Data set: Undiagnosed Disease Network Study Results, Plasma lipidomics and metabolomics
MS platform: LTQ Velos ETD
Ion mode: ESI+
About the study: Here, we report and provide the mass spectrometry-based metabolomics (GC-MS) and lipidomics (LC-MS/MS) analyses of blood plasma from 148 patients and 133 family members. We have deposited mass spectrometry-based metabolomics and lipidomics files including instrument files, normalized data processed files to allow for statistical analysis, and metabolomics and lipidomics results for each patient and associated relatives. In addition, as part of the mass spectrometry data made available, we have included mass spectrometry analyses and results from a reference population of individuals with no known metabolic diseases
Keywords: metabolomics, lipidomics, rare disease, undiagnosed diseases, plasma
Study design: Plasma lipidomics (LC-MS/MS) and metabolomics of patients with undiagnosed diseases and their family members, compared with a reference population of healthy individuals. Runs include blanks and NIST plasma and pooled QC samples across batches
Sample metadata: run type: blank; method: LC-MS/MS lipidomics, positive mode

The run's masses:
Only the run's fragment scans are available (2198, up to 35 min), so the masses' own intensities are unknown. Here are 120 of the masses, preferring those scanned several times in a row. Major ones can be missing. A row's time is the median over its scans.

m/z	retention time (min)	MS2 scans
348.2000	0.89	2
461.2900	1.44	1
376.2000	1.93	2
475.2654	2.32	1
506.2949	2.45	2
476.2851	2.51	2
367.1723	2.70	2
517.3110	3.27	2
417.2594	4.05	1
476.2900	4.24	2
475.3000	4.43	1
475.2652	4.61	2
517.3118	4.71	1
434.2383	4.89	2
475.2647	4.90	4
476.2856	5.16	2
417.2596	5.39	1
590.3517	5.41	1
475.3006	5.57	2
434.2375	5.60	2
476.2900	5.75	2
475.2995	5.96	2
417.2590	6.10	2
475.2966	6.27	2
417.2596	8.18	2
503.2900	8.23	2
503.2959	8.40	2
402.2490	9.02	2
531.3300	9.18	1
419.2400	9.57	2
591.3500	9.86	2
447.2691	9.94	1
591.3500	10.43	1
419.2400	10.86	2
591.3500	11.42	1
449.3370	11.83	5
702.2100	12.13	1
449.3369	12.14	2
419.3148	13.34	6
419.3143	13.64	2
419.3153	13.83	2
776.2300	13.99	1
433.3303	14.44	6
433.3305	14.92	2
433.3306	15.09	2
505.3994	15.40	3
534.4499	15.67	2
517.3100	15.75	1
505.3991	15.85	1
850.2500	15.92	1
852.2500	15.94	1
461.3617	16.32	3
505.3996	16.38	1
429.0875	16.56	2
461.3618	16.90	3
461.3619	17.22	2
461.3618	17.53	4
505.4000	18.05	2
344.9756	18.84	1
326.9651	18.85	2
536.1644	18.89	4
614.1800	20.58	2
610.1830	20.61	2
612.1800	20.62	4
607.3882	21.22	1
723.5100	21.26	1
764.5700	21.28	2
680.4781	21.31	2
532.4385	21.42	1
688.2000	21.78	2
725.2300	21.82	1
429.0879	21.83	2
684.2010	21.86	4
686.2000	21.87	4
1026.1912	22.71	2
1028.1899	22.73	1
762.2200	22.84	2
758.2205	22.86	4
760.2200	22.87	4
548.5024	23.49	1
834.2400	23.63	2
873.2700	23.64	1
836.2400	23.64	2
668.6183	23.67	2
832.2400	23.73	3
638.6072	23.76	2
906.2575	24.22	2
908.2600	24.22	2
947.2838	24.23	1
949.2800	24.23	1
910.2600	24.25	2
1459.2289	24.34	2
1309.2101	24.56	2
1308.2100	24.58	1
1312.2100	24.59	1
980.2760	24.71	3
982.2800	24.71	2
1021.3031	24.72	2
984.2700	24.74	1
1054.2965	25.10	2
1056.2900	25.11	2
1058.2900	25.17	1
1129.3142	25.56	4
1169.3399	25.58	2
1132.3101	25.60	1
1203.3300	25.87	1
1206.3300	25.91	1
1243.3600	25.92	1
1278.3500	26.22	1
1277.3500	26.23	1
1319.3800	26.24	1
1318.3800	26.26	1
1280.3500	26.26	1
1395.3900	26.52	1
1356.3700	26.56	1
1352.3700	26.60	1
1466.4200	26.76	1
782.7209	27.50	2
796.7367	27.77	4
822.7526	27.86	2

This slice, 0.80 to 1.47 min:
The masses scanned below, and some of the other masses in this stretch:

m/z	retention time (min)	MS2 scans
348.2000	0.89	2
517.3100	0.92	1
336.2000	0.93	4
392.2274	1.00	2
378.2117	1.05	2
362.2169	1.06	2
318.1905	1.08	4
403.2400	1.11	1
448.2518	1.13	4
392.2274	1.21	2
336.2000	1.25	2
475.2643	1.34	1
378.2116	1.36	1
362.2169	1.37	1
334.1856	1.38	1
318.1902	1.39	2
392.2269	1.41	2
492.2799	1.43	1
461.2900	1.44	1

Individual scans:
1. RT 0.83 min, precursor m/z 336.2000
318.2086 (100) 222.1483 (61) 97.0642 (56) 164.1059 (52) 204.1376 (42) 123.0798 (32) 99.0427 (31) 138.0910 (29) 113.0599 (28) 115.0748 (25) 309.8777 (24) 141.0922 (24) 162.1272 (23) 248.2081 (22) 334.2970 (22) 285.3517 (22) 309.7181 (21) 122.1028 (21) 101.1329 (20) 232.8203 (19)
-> Tentative composition C15H30NO7+. This ion alone may not settle the call.
Assigned peaks: 222.1483: C13H20NO2+; 204.1376: C13H18NO+; 164.1059: C10H14NO+; 162.1272: C11H16N+; 138.0910: C8H12NO+; 123.0798: C8H11O+; 115.0748: C6H11O2+; 113.0599: C6H9O2+; 101.1329: C7H17+; 97.0642: C6H9O+

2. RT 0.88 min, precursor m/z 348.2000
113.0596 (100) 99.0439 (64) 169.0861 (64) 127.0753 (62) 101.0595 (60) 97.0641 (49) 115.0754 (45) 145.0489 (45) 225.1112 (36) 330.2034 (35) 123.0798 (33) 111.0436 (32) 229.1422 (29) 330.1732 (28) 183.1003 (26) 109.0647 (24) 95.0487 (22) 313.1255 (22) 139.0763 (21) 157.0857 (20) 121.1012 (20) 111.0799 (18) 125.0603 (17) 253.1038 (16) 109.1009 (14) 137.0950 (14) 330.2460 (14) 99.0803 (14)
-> Likely formula C16H26O7 ([M+NH4]+, ion C16H30NO7+).
Assigned peaks: 229.1422: C12H21O4+ (C4H9NO3 lost); 183.1003: C10H15O3+ (C6H15NO4 lost); 169.0861: C9H13O3+ (C7H17NO4 lost); 157.0857: C8H13O3+ (C8H17NO4 lost); 145.0489: C6H9O4+; 139.0763: C8H11O2+; 137.0950: C9H13O+; 127.0753: C7H11O2+; 125.0603: C7H9O2+; 123.0798: C8H11O+; 121.1012: C9H13+; 115.0754: C6H11O2+; 113.0596: C6H9O2+; 111.0799: C7H11O+; 111.0436: C6H7O2+; 109.1009: C8H13+; 109.0647: C7H9O+; 101.0595: C5H9O2+; 99.0803: C6H11O+; 99.0439: C5H7O2+; 97.0641: C6H9O+; 95.0487: C6H7O+

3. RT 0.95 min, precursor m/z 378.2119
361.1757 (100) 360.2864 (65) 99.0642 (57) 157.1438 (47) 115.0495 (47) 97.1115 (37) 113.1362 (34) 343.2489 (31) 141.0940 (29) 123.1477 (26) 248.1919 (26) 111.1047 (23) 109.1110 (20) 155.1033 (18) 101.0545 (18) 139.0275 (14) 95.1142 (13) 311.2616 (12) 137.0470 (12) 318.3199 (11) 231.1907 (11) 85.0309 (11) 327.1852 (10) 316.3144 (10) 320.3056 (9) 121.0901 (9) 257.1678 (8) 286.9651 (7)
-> Tentative composition C17H32NO8+. This scan alone may not settle the call.

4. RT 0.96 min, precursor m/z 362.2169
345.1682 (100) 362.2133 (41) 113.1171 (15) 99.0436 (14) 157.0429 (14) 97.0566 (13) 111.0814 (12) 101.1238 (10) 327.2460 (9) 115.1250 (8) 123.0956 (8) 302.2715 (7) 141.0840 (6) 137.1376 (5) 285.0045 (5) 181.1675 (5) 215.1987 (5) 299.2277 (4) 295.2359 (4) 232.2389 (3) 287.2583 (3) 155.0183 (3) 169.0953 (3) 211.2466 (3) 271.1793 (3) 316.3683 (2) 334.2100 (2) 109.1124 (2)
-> Ion formula C17H32NO7+; adduct and structure open. This scan alone may not settle the call. Much of the strong signal is not assigned to this ion.

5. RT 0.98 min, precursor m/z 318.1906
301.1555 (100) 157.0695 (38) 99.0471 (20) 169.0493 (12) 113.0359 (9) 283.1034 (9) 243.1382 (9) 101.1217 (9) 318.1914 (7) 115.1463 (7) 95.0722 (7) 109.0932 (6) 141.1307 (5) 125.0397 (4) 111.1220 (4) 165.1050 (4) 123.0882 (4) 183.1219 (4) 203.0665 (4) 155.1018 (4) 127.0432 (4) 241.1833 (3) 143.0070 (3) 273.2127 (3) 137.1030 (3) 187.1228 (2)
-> Ion formula C15H28NO6+; adduct and structure open. This scan alone may not settle the call. Much of the strong signal is not assigned to this ion.

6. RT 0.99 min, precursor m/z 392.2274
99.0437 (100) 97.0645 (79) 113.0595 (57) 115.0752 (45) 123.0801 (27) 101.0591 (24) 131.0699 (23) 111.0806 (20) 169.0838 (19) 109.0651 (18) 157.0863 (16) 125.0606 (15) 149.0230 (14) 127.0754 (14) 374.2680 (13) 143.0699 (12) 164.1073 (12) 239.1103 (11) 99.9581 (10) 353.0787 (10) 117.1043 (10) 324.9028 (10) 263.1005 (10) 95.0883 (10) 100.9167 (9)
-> Tentative composition C18H34NO8+.
Assigned peaks: 164.1073: C10H14NO+; 157.0863: C8H13O3+; 149.0230: C8H5O3+; 143.0699: C7H11O3+; 131.0699: C6H11O3+; 127.0754: C7H11O2+; 125.0606: C7H9O2+; 123.0801: C8H11O+; 115.0752: C6H11O2+; 113.0595: C6H9O2+; 111.0806: C7H11O+; 109.0651: C7H9O+; 101.0591: C5H9O2+; 99.0437: C5H7O2+; 97.0645: C6H9O+

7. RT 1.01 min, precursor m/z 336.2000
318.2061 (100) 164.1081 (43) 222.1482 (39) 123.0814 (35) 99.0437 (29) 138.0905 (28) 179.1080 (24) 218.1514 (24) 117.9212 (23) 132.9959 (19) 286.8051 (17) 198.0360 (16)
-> Tentative composition C15H30NO7+. This ion alone may not settle the call.

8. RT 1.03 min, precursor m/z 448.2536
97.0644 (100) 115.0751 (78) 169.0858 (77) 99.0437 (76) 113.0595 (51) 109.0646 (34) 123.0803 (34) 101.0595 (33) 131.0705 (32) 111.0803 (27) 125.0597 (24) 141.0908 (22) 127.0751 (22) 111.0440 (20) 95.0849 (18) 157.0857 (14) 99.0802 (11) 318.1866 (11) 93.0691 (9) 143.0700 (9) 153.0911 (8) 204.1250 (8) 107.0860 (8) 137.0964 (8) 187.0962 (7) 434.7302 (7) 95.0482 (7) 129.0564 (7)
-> Tentative composition C21H38NO9+.
Assigned peaks: 187.0962: C9H15O4+; 169.0858: C9H13O3+; 157.0857: C8H13O3+; 153.0911: C9H13O2+; 143.0700: C7H11O3+; 141.0908: C8H13O2+; 137.0964: C9H13O+; 131.0705: C6H11O3+; 127.0751: C7H11O2+; 125.0597: C7H9O2+; 123.0803: C8H11O+; 115.0751: C6H11O2+; 113.0595: C6H9O2+; 111.0803: C7H11O+; 111.0440: C6H7O2+; 109.0646: C7H9O+; 107.0860: C8H11+; 101.0595: C5H9O2+; 99.0802: C6H11O+; 99.0437: C5H7O2+; 97.0644: C6H9O+; 95.0849: C7H11+; 95.0482: C6H7O+; 93.0691: C7H9+

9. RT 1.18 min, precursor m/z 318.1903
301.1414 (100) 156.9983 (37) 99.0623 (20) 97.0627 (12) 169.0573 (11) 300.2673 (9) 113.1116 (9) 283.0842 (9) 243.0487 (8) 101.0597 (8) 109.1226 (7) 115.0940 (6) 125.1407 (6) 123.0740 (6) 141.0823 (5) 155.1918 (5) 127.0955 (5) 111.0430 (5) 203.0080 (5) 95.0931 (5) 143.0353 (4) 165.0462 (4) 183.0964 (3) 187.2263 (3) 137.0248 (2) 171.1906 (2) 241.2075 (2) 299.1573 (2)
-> Ion formula C15H28NO6+; adduct and structure open. This scan alone may not settle the call. Much of the strong signal is not assigned to this ion.

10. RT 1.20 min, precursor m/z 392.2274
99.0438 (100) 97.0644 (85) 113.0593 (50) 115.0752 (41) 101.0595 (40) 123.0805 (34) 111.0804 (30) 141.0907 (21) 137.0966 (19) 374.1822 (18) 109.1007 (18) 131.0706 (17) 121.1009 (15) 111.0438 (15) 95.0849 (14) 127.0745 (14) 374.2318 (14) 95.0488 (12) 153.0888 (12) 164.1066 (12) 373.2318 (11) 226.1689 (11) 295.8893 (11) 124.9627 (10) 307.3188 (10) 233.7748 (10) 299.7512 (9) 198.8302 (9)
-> Tentative composition C18H34NO8+.
Assigned peaks: 164.1066: C10H14NO+; 141.0907: C8H13O2+; 137.0966: C9H13O+; 131.0706: C6H11O3+; 127.0745: C7H11O2+; 123.0805: C8H11O+; 121.1009: C9H13+; 115.0752: C6H11O2+; 113.0593: C6H9O2+; 111.0804: C7H11O+; 111.0438: C6H7O2+; 109.1007: C8H13+; 101.0595: C5H9O2+; 99.0438: C5H7O2+; 97.0644: C6H9O+; 95.0849: C7H11+; 95.0488: C6H7O+

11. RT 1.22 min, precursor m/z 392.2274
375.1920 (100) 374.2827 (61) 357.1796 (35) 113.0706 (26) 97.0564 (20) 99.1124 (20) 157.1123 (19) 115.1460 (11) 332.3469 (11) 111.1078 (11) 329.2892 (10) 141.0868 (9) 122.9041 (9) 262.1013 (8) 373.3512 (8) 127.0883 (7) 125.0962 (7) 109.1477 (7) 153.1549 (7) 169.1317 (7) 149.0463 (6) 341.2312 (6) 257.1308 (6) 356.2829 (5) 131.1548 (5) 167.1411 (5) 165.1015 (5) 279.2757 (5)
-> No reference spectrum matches. No confident formula. Low-mass fragments fit 131.1548 C7H19N2+, 113.0706 C5H9N2O+.

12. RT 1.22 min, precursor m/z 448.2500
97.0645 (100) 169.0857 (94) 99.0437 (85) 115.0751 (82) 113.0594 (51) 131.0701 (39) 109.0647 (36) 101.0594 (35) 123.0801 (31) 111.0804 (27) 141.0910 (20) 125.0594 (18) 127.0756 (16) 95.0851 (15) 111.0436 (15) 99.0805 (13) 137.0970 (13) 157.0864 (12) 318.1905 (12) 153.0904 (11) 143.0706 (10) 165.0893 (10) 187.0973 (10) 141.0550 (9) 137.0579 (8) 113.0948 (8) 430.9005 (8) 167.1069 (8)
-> Tentative composition C21H38NO9+.
Assigned peaks: 318.1905: C15H28NO6+ (C6H10O3 lost); 187.0973: C9H15O4+; 169.0857: C9H13O3+; 167.1069: C10H15O2+; 157.0864: C8H13O3+; 153.0904: C9H13O2+; 143.0706: C7H11O3+; 141.0910: C8H13O2+; 141.0550: C7H9O3+; 137.0970: C9H13O+; 131.0701: C6H11O3+; 127.0756: C7H11O2+; 125.0594: C7H9O2+; 123.0801: C8H11O+; 115.0751: C6H11O2+; 113.0948: C7H13O+; 113.0594: C6H9O2+; 111.0804: C7H11O+; 111.0436: C6H7O2+; 109.0647: C7H9O+; 101.0594: C5H9O2+; 99.0805: C6H11O+; 99.0437: C5H7O2+; 97.0645: C6H9O+; 95.0851: C7H11+

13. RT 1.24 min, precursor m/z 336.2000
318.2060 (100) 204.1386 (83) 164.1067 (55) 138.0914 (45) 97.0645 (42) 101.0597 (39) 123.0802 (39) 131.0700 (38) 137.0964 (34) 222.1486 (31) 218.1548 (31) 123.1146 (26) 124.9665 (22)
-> Tentative composition C15H30NO7+. This ion alone may not settle the call.
Assigned peaks: 222.1486: C13H20NO2+; 218.1548: C14H20NO+; 204.1386: C13H18NO+; 164.1067: C10H14NO+; 138.0914: C8H12NO+; 137.0964: C9H13O+; 131.0700: C6H11O3+; 123.0802: C8H11O+; 101.0597: C5H9O2+; 97.0645: C6H9O+

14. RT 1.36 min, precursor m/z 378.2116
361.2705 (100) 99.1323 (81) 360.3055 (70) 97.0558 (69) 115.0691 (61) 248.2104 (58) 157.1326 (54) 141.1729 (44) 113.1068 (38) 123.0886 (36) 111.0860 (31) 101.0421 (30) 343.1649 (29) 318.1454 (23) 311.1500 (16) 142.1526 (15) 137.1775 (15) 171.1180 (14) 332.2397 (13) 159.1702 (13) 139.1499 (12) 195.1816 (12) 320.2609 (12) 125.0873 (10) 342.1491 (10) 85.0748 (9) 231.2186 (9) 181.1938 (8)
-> Tentative composition C17H32NO8+. This scan alone may not settle the call. Much of the strong signal is not assigned to this ion.

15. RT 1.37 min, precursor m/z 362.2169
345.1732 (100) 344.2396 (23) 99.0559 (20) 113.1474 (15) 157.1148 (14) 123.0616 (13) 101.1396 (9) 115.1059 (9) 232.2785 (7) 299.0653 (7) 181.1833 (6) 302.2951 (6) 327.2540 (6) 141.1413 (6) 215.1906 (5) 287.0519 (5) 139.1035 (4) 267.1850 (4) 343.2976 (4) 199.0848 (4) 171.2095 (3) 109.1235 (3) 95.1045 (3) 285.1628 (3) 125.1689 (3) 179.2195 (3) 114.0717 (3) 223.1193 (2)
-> Ion formula C17H32NO7+; adduct and structure open. This scan alone may not settle the call. Much of the strong signal is not assigned to this ion.

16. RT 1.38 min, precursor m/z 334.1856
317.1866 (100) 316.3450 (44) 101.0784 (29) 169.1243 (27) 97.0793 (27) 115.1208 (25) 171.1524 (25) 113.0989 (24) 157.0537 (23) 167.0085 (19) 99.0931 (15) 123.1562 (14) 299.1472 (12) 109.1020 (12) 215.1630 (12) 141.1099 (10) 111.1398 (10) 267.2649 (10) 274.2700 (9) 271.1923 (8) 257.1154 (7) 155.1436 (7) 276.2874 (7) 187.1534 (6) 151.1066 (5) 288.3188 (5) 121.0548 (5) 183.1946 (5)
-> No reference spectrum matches. No confident formula. Neutral losses: H2O + NH3 to 299.1472. Low-mass fragments fit 155.1436 C10H19O+, 151.1066 C5H15N2O3+, 109.1020 C8H13+.

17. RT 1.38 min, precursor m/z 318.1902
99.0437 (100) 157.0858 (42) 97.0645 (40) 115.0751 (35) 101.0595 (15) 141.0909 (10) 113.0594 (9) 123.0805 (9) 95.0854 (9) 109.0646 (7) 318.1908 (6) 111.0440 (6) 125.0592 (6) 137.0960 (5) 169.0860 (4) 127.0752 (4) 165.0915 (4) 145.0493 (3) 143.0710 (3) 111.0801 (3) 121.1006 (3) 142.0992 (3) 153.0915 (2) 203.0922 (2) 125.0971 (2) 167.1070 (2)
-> Likely formula C15H24O6 ([M+NH4]+, ion C15H28NO6+).
Possible structures for C15H24O6 [M+NH4]+ (probability): CC=COC1C(C2COC(C)(C)O2)OC2OC(C)(C)OC21 11%; something else 89%
Assigned peaks: 318.1908: C15H28NO6+ (precursor); 169.0860: C9H13O3+ (C6H15NO3 lost); 157.0858: C8H13O3+ (C7H15NO3 lost); 141.0909: C8H13O2+ (C7H15NO4 lost); 137.0960: C9H13O+ (C6H15NO5 lost); 125.0592: C7H9O2+ (C8H19NO4 lost); 123.0805: C8H11O+ (C7H17NO5 lost); 115.0751: C6H11O2+; 113.0594: C6H9O2+; 111.0440: C6H7O2+; 109.0646: C7H9O+; 101.0595: C5H9O2+; 99.0437: C5H7O2+; 97.0645: C6H9O+; 95.0854: C7H11+

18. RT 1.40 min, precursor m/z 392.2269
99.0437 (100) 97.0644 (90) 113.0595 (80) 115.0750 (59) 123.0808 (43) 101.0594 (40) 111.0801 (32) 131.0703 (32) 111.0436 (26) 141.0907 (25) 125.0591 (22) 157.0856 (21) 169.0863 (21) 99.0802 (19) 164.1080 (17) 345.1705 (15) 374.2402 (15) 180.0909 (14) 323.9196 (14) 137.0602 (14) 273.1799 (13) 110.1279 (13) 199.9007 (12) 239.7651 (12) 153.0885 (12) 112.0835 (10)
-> Tentative composition C18H34NO8+.
Assigned peaks: 169.0863: C9H13O3+; 164.1080: C10H14NO+; 157.0856: C8H13O3+; 141.0907: C8H13O2+; 137.0602: C8H9O2+; 131.0703: C6H11O3+; 125.0591: C7H9O2+; 123.0808: C8H11O+; 115.0750: C6H11O2+; 113.0595: C6H9O2+; 111.0801: C7H11O+; 111.0436: C6H7O2+; 101.0594: C5H9O2+; 99.0802: C6H11O+; 99.0437: C5H7O2+; 97.0644: C6H9O+

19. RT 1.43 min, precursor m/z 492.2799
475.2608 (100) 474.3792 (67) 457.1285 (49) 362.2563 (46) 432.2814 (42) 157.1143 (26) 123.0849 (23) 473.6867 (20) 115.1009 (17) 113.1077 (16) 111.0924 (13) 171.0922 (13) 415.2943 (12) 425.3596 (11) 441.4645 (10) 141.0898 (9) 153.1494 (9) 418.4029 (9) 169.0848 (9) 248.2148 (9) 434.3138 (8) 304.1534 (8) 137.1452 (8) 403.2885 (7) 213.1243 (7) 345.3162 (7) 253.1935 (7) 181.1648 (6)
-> Ion formula C23H42NO10+; adduct and structure open. This scan alone may not settle the call.

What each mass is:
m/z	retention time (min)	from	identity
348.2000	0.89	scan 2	probably C16H26O7 [M+NH4]+
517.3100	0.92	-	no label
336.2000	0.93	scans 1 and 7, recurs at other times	tentatively C15H30NO7+ (perhaps background, or a peak's tail)
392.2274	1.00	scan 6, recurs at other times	tentatively C18H34NO8+ (perhaps background, or a peak's tail)
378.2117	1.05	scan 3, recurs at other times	tentatively C17H32NO8+ (perhaps background, or a peak's tail)
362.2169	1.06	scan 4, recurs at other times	probably C17H32NO7+ (the spectrum may be mixed) (perhaps background, or a peak's tail)
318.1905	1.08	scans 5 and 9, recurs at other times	probably C15H28NO6+ (the spectrum may be mixed) (perhaps background, or a peak's tail)
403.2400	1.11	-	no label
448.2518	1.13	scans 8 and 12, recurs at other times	tentatively C21H38NO9+ (perhaps background, or a peak's tail)
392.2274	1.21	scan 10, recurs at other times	tentatively C18H34NO8+ (perhaps background, or a peak's tail)
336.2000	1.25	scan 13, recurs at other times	tentatively C15H30NO7+ (perhaps background, or a peak's tail)
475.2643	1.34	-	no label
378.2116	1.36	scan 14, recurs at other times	tentatively C17H32NO8+ (the spectrum may be mixed) (perhaps background, or a peak's tail)
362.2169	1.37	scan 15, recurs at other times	probably C17H32NO7+ (the spectrum may be mixed) (perhaps background, or a peak's tail)
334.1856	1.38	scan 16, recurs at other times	no label (perhaps background, or a peak's tail)
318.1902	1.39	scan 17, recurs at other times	probably C15H24O6 [M+NH4]+ (perhaps background, or a peak's tail)
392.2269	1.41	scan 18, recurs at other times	tentatively C18H34NO8+ (perhaps background, or a peak's tail)
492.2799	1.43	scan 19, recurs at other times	probably C23H42NO10+ (perhaps background, or a peak's tail)
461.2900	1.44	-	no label